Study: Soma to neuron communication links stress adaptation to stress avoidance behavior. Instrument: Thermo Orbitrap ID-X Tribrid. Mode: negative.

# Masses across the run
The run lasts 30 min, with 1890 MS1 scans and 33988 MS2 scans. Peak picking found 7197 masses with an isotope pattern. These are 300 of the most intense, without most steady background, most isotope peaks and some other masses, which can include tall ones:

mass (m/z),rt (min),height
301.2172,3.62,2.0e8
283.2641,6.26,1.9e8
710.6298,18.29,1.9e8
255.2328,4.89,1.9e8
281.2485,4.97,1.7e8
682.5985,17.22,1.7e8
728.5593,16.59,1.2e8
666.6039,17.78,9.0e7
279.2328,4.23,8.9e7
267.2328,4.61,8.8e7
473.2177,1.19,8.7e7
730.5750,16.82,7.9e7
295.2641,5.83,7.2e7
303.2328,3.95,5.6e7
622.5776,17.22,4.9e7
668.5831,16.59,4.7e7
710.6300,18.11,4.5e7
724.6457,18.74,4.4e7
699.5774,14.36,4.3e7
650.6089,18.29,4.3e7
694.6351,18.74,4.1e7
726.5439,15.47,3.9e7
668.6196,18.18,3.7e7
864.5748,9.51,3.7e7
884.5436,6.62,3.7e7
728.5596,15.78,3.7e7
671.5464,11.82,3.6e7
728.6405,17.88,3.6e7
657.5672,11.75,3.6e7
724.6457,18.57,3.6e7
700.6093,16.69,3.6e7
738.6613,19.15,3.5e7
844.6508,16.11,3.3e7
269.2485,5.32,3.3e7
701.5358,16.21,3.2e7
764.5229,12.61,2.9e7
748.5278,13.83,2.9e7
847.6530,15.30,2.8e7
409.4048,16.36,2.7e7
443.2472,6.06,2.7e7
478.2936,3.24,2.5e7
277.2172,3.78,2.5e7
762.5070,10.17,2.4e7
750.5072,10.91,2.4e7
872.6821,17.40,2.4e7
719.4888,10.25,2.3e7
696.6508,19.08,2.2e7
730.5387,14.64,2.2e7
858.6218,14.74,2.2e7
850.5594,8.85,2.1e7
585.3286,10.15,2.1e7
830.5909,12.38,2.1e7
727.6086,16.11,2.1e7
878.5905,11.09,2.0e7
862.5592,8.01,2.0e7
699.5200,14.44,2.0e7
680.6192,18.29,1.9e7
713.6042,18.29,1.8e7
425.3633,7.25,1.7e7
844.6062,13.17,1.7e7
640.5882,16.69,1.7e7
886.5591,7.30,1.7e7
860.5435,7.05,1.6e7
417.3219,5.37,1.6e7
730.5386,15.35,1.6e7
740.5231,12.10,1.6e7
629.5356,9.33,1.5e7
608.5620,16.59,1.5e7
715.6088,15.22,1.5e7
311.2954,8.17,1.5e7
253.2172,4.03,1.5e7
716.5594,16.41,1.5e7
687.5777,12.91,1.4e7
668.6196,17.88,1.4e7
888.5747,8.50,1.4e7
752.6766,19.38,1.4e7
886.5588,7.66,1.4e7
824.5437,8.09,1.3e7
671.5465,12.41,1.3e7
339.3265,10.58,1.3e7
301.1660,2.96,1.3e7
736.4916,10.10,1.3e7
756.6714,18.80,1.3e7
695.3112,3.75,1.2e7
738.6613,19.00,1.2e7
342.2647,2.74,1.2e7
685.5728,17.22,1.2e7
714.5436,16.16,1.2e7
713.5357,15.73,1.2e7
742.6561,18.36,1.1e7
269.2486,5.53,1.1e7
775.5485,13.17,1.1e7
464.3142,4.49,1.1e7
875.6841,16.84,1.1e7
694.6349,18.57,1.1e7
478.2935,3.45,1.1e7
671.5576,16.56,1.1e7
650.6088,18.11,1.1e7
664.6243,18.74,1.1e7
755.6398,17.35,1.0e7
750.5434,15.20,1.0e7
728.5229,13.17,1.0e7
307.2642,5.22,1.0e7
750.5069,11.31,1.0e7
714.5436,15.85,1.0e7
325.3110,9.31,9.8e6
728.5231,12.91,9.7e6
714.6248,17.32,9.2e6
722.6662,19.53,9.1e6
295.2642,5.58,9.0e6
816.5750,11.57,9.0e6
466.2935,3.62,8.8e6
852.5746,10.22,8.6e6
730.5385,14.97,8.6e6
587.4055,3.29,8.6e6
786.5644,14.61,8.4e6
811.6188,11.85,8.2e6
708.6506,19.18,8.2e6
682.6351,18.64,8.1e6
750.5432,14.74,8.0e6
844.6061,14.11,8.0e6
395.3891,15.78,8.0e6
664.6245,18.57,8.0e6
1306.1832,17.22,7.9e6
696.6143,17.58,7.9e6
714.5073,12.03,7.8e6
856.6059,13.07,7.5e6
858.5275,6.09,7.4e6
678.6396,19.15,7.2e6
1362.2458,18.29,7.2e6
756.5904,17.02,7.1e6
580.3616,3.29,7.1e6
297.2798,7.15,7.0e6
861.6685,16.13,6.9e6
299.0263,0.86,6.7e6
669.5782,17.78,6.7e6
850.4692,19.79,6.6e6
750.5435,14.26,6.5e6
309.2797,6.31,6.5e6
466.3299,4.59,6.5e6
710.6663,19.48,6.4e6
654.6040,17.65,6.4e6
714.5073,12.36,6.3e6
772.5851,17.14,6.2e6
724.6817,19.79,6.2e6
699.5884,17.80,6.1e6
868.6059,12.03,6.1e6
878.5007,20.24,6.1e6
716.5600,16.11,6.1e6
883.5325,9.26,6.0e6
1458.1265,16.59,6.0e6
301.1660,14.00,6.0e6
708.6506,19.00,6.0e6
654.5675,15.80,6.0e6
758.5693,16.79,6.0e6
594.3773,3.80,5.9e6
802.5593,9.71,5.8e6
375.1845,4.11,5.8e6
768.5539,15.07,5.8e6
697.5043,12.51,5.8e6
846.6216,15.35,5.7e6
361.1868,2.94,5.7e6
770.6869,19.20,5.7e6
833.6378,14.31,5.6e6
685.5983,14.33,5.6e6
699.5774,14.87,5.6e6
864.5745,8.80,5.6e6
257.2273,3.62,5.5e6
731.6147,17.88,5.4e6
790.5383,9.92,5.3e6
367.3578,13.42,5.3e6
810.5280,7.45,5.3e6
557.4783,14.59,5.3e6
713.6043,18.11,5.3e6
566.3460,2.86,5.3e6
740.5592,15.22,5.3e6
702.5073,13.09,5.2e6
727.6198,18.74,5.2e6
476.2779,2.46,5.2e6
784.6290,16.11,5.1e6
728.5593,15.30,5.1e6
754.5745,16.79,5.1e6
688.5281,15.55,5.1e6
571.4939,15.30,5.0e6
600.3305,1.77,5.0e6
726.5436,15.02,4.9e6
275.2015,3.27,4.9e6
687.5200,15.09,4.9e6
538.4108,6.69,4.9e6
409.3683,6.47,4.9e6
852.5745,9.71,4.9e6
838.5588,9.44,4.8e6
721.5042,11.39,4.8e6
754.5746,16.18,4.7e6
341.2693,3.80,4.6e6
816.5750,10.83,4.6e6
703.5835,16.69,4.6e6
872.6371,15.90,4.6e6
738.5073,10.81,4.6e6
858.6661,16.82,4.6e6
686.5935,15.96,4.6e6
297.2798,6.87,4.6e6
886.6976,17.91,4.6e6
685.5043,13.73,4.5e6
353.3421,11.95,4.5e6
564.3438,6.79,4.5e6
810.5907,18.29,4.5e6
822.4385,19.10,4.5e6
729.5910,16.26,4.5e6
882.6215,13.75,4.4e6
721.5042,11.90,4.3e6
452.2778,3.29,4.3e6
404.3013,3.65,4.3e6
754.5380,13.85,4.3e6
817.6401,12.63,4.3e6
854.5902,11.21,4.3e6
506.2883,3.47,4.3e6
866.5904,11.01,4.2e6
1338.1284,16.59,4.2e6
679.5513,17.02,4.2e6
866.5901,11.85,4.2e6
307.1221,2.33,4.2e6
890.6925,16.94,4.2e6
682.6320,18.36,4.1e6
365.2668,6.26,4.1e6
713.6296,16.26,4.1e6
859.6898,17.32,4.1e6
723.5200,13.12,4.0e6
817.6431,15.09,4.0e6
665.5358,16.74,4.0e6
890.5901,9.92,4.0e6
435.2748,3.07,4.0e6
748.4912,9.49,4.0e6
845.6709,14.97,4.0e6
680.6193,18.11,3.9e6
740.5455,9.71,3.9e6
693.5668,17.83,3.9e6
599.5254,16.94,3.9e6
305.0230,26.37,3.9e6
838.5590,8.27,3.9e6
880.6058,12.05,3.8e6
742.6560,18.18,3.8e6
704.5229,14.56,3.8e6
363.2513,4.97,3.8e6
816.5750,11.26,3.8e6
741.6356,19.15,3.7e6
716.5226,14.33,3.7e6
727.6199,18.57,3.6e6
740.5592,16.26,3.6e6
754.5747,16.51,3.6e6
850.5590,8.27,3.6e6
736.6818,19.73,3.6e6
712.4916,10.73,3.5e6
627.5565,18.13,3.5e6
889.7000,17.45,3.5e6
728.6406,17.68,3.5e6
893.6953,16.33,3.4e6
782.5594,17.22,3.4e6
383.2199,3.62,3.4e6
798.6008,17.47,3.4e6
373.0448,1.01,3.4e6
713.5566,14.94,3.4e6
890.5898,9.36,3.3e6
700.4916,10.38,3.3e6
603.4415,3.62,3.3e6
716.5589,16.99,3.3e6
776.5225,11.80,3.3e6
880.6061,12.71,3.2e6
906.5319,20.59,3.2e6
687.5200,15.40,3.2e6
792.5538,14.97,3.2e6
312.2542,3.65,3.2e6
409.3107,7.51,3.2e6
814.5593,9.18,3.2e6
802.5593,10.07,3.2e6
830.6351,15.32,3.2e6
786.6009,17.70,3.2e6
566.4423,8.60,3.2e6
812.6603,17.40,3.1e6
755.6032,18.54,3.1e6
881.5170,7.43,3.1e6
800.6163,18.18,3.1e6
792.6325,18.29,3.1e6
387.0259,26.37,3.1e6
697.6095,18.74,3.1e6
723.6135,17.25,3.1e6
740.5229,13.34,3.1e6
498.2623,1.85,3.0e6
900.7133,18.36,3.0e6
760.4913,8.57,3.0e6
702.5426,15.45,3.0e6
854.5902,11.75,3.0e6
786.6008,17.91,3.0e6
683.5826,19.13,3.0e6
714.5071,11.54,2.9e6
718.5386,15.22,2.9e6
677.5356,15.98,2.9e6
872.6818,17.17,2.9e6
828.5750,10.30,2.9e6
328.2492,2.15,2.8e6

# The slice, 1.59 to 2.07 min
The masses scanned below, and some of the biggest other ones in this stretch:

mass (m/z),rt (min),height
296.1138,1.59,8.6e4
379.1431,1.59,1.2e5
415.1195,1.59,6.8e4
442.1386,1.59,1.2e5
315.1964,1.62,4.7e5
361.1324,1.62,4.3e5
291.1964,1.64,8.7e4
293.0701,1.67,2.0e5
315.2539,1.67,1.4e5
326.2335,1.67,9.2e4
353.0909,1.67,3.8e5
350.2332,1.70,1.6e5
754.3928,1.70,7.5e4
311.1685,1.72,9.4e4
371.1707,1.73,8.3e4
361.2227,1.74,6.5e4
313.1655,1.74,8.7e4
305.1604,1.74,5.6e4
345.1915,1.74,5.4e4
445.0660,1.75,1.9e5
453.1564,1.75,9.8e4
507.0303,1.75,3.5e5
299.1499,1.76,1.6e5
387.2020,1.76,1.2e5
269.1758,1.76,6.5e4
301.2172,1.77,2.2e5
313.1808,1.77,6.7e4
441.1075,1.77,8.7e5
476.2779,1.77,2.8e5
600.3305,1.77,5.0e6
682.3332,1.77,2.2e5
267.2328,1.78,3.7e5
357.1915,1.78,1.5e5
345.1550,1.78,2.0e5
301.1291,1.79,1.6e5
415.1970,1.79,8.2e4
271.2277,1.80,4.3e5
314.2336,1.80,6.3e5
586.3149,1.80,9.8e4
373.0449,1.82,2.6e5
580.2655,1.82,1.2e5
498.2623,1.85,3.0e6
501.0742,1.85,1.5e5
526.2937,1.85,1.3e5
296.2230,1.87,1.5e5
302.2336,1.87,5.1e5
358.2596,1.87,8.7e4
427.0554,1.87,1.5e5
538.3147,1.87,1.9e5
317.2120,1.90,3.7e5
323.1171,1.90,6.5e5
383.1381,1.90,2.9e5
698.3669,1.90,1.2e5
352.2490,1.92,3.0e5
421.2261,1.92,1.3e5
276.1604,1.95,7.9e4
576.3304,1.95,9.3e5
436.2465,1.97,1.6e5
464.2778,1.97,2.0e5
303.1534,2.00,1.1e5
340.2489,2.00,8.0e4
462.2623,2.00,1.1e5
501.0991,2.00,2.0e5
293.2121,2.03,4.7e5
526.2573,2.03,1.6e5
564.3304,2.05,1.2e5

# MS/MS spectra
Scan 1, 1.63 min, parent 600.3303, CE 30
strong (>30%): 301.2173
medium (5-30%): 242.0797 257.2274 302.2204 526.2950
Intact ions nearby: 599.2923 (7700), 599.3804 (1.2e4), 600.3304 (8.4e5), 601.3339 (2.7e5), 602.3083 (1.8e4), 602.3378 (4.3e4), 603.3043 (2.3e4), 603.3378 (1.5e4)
A weak lead: LPC 20:5, C28H48NO7P, [M+CH3COO]-. Estimated probability 0.52.
Assigned peaks: 526.2950 = C27H45NO7P- loss of C3H6O2; 301.2173 = C20H29O2-; 257.2274 = C19H29-; 242.0797 = C7H17NO6P-

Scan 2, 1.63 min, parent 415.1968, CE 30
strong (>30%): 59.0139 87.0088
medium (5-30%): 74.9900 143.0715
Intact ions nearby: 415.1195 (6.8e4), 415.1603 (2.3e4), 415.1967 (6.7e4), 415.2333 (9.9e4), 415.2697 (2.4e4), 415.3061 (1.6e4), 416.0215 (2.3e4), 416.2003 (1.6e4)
Best ion formula, uncertain: C20H31O9-. Estimated probability 0.71. The spectrum may be mixed.
Assigned peaks: 143.0715 = C7H11O3-; 87.0088 = C3H3O3-; 59.0139 = C2H3O2-

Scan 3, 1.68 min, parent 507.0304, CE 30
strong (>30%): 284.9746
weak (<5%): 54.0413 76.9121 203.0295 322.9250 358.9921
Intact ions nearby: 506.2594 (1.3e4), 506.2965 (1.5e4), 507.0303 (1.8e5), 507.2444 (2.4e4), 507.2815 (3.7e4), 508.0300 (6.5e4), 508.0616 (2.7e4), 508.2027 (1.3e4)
Reads as inorganic or metal-containing ion. Estimated probability 0.65.

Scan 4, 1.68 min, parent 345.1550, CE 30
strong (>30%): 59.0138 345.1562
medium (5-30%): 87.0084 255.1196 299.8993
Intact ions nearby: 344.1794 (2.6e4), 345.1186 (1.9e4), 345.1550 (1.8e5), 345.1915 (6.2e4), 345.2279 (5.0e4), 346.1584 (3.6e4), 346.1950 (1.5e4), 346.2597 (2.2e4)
Best ion formula, uncertain: C16H25O8-. Estimated probability 0.90.
Assigned peaks: 345.1562 = C16H25O8- (precursor); 87.0084 = C3H3O3-; 59.0138 = C2H3O2-

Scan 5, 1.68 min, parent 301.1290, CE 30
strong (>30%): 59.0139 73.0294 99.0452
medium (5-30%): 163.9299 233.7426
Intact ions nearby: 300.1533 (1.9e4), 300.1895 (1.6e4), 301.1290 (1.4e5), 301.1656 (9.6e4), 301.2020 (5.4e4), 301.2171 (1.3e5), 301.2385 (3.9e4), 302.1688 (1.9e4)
Best ion formula, uncertain: C14H21O7-. A better scan would help confirm this. Estimated probability 0.86. The spectrum may be mixed.
Assigned peaks: 99.0452 = C5H7O2-; 73.0294 = C3H5O2-; 59.0139 = C2H3O2-

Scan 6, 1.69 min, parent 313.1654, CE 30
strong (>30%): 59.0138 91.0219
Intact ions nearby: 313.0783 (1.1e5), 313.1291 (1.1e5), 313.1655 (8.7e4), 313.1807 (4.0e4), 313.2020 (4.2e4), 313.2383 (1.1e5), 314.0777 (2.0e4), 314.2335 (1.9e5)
Best ion formula, uncertain: C16H25O6-. A better scan would help confirm this. Some main peaks are unassigned, so the spectrum may be mixed. The spectrum may be mixed.

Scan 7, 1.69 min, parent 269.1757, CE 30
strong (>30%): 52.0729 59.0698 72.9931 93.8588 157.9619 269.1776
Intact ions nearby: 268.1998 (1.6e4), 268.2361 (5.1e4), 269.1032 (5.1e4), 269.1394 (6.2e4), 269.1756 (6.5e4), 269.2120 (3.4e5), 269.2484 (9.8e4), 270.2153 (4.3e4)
Best ion formula, uncertain: C15H25O4-. The spectrum may be mixed.

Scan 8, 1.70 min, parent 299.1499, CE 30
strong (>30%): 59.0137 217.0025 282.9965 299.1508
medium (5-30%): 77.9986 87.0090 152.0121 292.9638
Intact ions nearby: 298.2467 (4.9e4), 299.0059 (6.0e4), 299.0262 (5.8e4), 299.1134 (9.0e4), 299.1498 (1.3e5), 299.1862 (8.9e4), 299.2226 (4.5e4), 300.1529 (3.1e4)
Best ion formula, uncertain: C15H23O6-. Another ion of the same compound would help confirm this. The spectrum may be mixed.

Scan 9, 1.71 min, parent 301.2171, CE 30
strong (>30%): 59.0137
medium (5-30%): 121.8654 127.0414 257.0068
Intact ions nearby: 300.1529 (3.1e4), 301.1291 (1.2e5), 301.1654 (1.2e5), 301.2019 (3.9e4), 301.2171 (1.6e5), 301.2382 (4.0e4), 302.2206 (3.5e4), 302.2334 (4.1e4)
Best ion formula, uncertain: C20H29O2-. Estimated probability 0.54. The spectrum may be mixed.
Assigned peaks: 59.0137 = C2H3O2-

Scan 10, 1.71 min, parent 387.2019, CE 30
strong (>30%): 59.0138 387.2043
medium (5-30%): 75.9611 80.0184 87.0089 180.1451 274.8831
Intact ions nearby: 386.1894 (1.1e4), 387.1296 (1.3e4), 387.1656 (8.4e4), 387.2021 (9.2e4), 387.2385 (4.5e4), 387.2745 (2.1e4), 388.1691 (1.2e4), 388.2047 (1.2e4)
Best ion formula, uncertain: C19H31O8-. Estimated probability 0.59. The spectrum may be mixed.
Assigned peaks: 387.2043 = C19H31O8- (precursor); 87.0089 = C3H3O3-; 59.0138 = C2H3O2-

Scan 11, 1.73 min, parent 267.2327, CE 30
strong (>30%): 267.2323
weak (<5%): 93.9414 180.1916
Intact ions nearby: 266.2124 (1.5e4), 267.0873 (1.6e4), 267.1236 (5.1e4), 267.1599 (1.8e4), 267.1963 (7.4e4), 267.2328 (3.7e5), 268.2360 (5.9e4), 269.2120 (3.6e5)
Best ion formula, uncertain: C17H31O2-. A better scan would help confirm this.

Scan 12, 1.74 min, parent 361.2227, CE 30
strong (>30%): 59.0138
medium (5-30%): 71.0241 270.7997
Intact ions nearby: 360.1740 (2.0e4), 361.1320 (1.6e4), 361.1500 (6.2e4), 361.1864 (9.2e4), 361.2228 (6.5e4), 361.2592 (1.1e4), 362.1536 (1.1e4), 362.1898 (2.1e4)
Composition C18H33O7-; not identified further. Estimated probability 0.92.
Assigned peaks: 59.0138 = C2H3O2-

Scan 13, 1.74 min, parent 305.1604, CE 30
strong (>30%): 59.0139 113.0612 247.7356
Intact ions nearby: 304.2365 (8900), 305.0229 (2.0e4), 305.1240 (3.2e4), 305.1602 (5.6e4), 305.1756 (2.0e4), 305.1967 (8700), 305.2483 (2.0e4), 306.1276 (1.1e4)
Best ion formula, uncertain: C14H25O7-. Estimated probability 0.82. The spectrum may be mixed.
Assigned peaks: 113.0612 = C6H9O2-; 59.0139 = C2H3O2-

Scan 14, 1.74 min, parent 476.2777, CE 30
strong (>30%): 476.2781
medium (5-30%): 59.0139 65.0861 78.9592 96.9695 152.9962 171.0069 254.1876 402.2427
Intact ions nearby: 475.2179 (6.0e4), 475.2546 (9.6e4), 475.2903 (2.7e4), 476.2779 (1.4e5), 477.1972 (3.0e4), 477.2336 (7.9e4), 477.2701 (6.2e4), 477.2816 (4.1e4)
Composition C23H43NO7P-; not identified further. Estimated probability 0.97.
Assigned peaks: 476.2781 = C23H43NO7P- (precursor); 171.0069 = C3H8O6P-; 152.9962 = C3H6O5P-; 96.9695 = H2O4P-; 78.9592 = O3P-; 59.0139 = C2H3O2-

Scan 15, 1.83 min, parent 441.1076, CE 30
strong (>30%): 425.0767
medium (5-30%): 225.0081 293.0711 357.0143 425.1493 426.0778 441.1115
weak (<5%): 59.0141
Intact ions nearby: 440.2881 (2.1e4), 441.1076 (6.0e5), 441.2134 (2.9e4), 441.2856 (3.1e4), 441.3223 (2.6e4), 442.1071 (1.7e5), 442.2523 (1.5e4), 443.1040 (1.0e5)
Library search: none. Candidate ion formulas, none certain: C16H27O10P2-, score 0.64; C17H21N4O8S-, score 0.18. If right, neutral C16H28O10P2, [M-H]-. Assuming C16H27O10P2-: assigned product ions: 425.0767 C15H23O10P2-, 357.0143 C10H15O10P2-, 293.0711 C11H19O5P2-, 225.0081 C6H11O5P2-.

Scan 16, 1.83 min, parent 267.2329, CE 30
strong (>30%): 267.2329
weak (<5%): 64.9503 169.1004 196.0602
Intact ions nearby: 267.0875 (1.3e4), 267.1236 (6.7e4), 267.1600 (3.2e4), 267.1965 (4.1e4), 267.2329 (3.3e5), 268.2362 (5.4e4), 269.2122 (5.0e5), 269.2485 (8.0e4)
Best ion formula, uncertain: C17H31O2-. A better scan would help confirm this.

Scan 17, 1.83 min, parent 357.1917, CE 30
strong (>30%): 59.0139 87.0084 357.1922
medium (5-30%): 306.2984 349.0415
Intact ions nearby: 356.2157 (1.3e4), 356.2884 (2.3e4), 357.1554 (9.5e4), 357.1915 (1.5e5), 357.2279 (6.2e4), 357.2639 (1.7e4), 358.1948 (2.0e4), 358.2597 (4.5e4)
Best ion formula, uncertain: C18H29O7-. Estimated probability 0.86. The spectrum may be mixed.
Assigned peaks: 357.1922 = C18H29O7- (precursor); 87.0084 = C3H3O3-; 59.0139 = C2H3O2-

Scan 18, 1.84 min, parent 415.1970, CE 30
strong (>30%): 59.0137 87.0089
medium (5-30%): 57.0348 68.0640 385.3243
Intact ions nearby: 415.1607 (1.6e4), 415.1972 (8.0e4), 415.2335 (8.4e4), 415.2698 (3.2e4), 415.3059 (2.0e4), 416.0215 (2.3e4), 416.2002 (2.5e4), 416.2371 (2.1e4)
Composition C20H31O9-; not identified further. A better scan would help confirm this. Estimated probability 0.94. The spectrum may be mixed.
Assigned peaks: 87.0089 = C3H3O3-; 59.0137 = C2H3O2-; 57.0348 = C3H5O-

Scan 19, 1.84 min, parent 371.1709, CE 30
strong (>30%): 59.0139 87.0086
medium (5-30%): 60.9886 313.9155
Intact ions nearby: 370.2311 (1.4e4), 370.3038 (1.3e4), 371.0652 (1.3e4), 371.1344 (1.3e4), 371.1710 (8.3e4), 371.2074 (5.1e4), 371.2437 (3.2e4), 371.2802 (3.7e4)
Best ion formula, uncertain: C18H27O8-. Estimated probability 0.83. The spectrum may be mixed.
Assigned peaks: 87.0086 = C3H3O3-; 59.0139 = C2H3O2-

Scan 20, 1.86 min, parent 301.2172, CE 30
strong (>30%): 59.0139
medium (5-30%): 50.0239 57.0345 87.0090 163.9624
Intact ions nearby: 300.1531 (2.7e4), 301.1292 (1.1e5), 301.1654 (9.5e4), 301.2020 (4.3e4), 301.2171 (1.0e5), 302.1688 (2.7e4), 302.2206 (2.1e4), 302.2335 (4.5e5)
Best ion formula, uncertain: C20H29O2-. May be an in-source fragment. Estimated probability 0.85. The spectrum may be mixed.
Assigned peaks: 59.0139 = C2H3O2-; 57.0345 = C3H5O-

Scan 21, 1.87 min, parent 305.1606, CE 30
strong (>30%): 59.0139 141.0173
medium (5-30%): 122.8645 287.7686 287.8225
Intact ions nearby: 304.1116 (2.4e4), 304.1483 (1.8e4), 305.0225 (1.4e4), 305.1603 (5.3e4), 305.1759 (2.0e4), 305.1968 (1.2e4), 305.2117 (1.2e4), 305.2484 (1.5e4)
Best ion formula, uncertain: C14H25O7-. A better scan would help confirm this. Some main peaks are unassigned, so the spectrum may be mixed. The spectrum may be mixed.

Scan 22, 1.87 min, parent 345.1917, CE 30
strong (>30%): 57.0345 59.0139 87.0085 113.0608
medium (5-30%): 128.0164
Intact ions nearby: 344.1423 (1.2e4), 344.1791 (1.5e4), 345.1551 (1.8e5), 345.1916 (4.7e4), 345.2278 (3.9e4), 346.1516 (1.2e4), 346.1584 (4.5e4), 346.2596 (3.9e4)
Composition C17H29O7-; not identified further. Estimated probability 0.98.
Assigned peaks: 113.0608 = C6H9O2-; 87.0085 = C3H3O3-; 59.0139 = C2H3O2-; 57.0345 = C3H5O-

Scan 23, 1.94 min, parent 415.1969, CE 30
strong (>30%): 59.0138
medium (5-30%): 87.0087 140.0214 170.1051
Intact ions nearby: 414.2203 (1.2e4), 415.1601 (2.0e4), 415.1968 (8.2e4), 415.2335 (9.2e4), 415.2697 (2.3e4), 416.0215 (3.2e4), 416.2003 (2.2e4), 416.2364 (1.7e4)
Composition C20H31O9-; not identified further. A better scan would help confirm this. Estimated probability 0.96. The spectrum may be mixed.
Assigned peaks: 87.0087 = C3H3O3-; 59.0138 = C2H3O2-

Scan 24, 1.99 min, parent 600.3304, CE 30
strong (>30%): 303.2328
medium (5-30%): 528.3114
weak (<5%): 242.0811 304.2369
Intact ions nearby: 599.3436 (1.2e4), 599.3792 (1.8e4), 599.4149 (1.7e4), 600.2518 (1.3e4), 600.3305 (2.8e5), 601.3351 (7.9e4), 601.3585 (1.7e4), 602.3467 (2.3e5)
Likely the lipid LPC 20:5 (C28H48NO7P, [M+CH3COO]-). A better scan would help confirm this. Estimated probability 0.85.
Assigned peaks: 303.2328 = C20H31O2-

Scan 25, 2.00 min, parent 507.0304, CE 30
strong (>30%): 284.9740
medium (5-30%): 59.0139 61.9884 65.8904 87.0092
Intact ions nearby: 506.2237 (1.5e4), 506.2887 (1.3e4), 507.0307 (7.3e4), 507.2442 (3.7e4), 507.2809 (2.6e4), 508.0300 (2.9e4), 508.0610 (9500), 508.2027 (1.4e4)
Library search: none. No formula scored well. The spectrum may be mixed.

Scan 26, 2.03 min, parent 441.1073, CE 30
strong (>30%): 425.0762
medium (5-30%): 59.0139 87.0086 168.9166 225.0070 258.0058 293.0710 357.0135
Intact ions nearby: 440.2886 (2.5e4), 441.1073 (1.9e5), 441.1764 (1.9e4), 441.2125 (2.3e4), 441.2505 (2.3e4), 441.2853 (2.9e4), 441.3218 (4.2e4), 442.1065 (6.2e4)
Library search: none. No formula scored well.

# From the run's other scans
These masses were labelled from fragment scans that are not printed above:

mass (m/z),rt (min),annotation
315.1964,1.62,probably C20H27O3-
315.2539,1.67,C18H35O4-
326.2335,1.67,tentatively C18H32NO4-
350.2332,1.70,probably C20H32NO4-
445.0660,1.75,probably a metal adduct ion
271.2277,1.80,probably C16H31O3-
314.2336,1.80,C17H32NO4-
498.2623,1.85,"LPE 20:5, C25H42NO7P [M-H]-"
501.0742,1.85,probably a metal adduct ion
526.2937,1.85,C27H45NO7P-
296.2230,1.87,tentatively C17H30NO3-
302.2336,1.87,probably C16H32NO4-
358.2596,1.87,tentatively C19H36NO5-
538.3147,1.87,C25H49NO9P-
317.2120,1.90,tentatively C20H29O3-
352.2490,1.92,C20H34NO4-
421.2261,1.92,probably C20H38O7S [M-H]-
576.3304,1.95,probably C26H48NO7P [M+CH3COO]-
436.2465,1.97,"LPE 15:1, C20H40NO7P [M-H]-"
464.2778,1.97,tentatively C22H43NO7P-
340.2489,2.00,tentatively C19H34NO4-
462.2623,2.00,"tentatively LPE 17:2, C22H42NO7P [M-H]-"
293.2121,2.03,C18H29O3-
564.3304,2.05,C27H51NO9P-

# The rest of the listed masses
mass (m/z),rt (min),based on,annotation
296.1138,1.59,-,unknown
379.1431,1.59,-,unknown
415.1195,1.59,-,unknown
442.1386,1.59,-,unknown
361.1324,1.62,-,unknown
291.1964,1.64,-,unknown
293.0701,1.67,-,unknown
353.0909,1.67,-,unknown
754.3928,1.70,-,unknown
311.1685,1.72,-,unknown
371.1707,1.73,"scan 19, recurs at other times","tentatively C18H27O8- (the spectrum may be mixed) (perhaps background, or a peak's tail)"
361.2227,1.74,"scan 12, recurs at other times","C18H33O7- (perhaps background, or a peak's tail)"
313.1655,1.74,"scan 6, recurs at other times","tentatively C16H25O6- (the spectrum may be mixed) (perhaps background, or a peak's tail)"
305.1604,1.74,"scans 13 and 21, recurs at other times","tentatively C14H25O7- (the spectrum may be mixed) (perhaps background, or a peak's tail)"
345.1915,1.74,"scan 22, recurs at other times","C17H29O7- (perhaps background, or a peak's tail)"
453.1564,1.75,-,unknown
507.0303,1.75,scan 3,probably an inorganic or metal-containing ion
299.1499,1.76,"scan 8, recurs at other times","tentatively C15H23O6- (the spectrum may be mixed) (perhaps background, or a peak's tail)"
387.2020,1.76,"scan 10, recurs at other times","tentatively C19H31O8- (the spectrum may be mixed) (perhaps background, or a peak's tail)"
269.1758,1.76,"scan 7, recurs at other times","tentatively C15H25O4- (the spectrum may be mixed) (perhaps background, or a peak's tail)"
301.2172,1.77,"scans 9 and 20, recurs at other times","tentatively C20H29O2- (the spectrum may be mixed) (perhaps background, or a peak's tail)"
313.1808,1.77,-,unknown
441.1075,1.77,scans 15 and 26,unknown
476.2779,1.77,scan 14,C23H43NO7P-
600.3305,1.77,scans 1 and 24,"likely LPC 20:5, C28H48NO7P [M+CH3COO]-"
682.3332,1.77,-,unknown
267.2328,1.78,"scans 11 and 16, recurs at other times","tentatively C17H31O2- (perhaps background, or a peak's tail)"
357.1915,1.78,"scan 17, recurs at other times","tentatively C18H29O7- (the spectrum may be mixed) (perhaps background, or a peak's tail)"
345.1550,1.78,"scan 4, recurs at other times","tentatively C16H25O8- (perhaps background, or a peak's tail)"
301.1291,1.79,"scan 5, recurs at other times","tentatively C14H21O7- (the spectrum may be mixed) (perhaps background, or a peak's tail)"
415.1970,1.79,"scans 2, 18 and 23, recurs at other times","tentatively C20H31O9- (the spectrum may be mixed) (perhaps background, or a peak's tail)"
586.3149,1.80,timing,probably [M+HCOO]- of the molecule that gives 600.3305 (likely LPC 20:5)
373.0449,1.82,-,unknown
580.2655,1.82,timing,probably [M-H+CH3COONa]- of the molecule that gives 498.2623 (LPE 20:5)
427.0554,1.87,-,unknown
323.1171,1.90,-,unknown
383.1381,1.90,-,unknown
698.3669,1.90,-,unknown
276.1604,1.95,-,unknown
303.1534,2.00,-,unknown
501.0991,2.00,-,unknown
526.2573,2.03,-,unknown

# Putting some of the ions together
- At 1.77 min, 2 masses probably come from one molecule, likely LPC 20:5 (C28H48NO7P): 600.3305 [M+CH3COO]- and 586.3149 [M+HCOO]-.
- At 1.85 min, 2 masses probably come from one molecule, LPE 20:5 (C25H42NO7P): 498.2623 [M-H]- and 580.2655 [M-H+CH3COONa]-.